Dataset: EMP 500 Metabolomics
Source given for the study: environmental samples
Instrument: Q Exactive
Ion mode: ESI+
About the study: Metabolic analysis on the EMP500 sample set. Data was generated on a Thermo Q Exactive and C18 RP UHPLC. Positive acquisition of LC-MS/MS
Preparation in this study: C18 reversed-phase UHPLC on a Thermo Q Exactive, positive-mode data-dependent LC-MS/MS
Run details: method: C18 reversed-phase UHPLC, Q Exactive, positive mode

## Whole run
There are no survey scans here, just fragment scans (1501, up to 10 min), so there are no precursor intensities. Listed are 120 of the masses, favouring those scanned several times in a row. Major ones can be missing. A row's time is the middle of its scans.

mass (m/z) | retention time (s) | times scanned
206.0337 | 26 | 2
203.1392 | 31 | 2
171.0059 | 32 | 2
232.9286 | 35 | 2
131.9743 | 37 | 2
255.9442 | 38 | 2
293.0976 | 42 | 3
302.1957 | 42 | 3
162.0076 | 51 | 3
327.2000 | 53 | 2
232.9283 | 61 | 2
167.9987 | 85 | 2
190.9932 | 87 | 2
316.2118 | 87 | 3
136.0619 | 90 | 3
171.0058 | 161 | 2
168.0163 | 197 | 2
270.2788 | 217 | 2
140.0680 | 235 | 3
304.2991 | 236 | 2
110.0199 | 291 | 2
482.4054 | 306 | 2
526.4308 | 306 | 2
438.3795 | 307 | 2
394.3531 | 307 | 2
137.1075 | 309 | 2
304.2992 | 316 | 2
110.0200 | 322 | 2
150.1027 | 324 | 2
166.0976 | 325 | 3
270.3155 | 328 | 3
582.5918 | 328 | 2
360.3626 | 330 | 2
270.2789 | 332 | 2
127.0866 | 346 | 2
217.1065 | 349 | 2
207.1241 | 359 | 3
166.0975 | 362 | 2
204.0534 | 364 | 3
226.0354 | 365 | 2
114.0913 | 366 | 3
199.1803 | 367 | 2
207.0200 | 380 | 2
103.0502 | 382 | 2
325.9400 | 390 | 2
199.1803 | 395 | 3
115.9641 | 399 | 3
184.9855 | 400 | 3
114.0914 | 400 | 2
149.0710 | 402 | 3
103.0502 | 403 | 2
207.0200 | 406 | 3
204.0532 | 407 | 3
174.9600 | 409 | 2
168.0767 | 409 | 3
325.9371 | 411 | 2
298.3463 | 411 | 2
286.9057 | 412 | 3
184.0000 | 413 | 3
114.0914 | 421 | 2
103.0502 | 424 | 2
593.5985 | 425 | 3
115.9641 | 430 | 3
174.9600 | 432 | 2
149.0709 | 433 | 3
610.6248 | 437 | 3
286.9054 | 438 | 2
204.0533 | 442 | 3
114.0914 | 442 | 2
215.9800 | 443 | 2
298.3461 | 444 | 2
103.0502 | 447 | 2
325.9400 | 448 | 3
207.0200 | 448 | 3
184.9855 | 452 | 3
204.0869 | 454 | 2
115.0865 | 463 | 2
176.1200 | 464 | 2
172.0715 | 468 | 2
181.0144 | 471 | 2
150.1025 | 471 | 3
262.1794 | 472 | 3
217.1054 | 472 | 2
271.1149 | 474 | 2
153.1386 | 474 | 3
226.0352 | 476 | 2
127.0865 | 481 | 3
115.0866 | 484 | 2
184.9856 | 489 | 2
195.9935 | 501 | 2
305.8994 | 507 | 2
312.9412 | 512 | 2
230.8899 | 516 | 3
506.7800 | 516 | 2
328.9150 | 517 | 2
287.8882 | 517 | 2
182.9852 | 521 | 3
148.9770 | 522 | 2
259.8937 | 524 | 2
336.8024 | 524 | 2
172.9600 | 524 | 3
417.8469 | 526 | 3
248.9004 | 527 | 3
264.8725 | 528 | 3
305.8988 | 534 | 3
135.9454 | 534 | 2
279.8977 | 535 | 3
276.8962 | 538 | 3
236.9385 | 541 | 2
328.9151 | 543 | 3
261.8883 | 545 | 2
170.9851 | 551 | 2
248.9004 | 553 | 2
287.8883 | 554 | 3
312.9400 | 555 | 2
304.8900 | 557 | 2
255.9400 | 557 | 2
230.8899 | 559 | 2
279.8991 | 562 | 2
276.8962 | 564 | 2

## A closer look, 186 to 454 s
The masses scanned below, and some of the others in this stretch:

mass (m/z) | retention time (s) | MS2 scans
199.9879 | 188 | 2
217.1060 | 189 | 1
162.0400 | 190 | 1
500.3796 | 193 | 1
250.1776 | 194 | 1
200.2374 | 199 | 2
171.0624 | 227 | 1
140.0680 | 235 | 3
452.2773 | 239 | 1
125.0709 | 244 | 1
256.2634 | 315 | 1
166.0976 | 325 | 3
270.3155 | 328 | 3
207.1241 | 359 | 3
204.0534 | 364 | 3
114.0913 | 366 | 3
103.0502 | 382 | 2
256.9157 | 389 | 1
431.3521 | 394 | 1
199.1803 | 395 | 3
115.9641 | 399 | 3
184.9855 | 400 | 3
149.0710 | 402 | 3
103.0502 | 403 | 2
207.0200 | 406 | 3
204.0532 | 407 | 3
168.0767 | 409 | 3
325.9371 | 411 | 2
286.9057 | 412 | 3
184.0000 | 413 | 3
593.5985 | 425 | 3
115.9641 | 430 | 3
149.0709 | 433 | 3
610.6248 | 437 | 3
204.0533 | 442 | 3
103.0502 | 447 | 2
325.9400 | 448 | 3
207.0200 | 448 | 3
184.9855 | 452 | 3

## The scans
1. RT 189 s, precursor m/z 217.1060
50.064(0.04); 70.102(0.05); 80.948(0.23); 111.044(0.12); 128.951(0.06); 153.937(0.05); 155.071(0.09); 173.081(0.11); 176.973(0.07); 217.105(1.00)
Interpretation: Best ion formula, uncertain: C9H14N4NaO+. This spectrum alone may not be enough to confirm it.

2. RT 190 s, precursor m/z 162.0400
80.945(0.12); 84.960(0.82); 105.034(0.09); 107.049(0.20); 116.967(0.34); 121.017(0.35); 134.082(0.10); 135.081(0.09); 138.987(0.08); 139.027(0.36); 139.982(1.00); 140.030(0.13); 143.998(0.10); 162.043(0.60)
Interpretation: No confident formula. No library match.

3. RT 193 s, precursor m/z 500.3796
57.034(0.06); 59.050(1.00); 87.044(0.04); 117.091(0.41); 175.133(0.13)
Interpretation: Likely PPG (8), CC(O)COC(C)COC(C)COC(C)COC(C)COC(C)COC(C)COC(C)CO (C24H50O9, [M+NH4]+). Estimated probability 0.72. Likely class: Organooxygen compounds.
Chance of each structure for C24H50O9 [M+NH4]+:
72% PPG (8), CC(O)COC(C)COC(C)COC(C)COC(C)COC(C)COC(C)COC(C)CO
6% CC(O)COC(C)COC(C)COC(C)COCC(C)OCC(C)OCC(C)OCC(C)O
22% other

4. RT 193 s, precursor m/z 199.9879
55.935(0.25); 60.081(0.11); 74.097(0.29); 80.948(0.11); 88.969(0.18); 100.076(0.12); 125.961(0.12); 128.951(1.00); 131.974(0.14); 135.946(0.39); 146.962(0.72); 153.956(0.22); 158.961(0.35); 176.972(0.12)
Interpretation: Reads as inorganic or metal-containing ion. Estimated probability 0.80.

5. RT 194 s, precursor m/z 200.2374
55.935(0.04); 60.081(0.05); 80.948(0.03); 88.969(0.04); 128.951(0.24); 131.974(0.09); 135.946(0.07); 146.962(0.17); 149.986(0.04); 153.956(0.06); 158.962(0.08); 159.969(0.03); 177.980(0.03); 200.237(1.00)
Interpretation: Best ion formula, uncertain: C13H30N+.

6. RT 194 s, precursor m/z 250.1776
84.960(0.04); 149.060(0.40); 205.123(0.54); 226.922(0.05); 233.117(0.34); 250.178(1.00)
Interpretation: Composition C13H25NNaO2+; not identified further. This ion alone may not settle the call. Some main peaks are unassigned, so the spectrum may be mixed.

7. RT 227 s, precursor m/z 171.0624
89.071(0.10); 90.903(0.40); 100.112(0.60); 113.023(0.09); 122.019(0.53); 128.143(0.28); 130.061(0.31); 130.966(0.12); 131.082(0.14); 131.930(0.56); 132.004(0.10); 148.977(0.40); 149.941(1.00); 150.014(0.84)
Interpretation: By mass alone: 113.023 C5H5O3+, 89.071 C3H9N2O+. No confident formula. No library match.

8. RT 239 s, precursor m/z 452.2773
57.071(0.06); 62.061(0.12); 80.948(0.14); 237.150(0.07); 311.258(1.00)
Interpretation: [M+H]+ of LPE 16:1, C21H42NO7P (rule-based lipid annotation).

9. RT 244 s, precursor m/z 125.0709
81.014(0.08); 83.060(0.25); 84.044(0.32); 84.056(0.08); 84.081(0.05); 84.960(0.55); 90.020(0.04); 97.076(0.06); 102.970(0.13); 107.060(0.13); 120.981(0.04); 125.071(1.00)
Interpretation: Losses from the precursor: H2O to 107.060, CO to 97.076, C2H2O to 83.060. Composition C6H9N2O+; not identified further.

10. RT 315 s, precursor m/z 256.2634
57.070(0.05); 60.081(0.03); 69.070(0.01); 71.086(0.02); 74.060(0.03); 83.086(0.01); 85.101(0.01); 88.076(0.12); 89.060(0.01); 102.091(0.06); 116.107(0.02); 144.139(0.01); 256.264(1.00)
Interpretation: Fragments: 102.091 C5H12NO+, 88.076 C4H10NO+. [M+H]+, C16H33NO, CCCCCCCCCCCCCCCC(N)=O, Palmitamide [level 2] Branching and double-bond position are not determined by this spectrum. Compound class: Lipids and lipid-like molecules / Fatty Acyls.

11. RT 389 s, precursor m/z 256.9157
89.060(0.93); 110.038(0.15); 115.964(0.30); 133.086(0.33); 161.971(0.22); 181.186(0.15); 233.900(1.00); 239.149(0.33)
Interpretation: No confident formula. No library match.

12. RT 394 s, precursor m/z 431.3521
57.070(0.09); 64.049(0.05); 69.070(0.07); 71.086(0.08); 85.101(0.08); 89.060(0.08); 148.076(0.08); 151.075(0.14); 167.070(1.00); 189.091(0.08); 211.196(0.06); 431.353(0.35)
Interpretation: Best ion formula, uncertain: C28H47O3+. Estimated probability 0.73.

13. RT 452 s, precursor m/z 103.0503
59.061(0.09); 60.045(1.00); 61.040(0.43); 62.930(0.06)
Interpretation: Losses from the precursor: C2H2O to 61.040, HNCO to 60.045. Likely Acetylurea, CC(=O)NC(N)=O (C3H6N2O2, [M+H]+). Estimated probability 0.80.
Chance of each structure for C3H6N2O2 [M+H]+:
80% Acetylurea, CC(=O)NC(N)=O
20% other

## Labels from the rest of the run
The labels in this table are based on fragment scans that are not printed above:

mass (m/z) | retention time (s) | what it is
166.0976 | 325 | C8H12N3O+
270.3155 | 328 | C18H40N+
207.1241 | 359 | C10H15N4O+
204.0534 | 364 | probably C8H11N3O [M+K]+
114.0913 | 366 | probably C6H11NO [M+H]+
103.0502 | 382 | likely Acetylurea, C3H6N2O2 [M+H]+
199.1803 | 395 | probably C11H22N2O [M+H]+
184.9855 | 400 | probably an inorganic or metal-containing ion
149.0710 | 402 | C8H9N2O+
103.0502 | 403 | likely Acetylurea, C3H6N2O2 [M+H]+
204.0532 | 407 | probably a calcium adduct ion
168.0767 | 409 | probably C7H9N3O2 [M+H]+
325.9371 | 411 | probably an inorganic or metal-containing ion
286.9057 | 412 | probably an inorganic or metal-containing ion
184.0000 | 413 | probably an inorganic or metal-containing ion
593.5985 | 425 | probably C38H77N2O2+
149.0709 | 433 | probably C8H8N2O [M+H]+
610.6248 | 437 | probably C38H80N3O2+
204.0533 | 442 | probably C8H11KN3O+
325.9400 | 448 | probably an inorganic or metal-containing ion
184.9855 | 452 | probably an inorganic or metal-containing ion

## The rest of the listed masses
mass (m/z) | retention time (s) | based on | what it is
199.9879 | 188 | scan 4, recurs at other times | probably an inorganic or metal-containing ion (perhaps background, or a peak's tail)
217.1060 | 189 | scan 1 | tentatively C9H14N4NaO+
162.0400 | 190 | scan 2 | unknown
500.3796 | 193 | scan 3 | likely PPG (8), C24H50O9 [M+NH4]+, usually a lab contaminant
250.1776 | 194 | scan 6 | probably C13H25NNaO2+ (the spectrum may be mixed)
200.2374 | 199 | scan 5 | tentatively C13H30N+
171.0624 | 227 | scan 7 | unknown
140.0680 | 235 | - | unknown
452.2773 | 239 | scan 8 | LPE 16:1, C21H42NO7P [M+H]+
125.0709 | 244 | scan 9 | probably C6H9N2O+
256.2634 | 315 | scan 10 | putatively Palmitamide or an isomer, C16H33NO [M+H]+, usually a lab contaminant
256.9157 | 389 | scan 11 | unknown
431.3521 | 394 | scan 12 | tentatively C28H47O3+
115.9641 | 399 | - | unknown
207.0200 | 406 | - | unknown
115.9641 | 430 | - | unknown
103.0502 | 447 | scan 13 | likely Acetylurea, C3H6N2O2 [M+H]+
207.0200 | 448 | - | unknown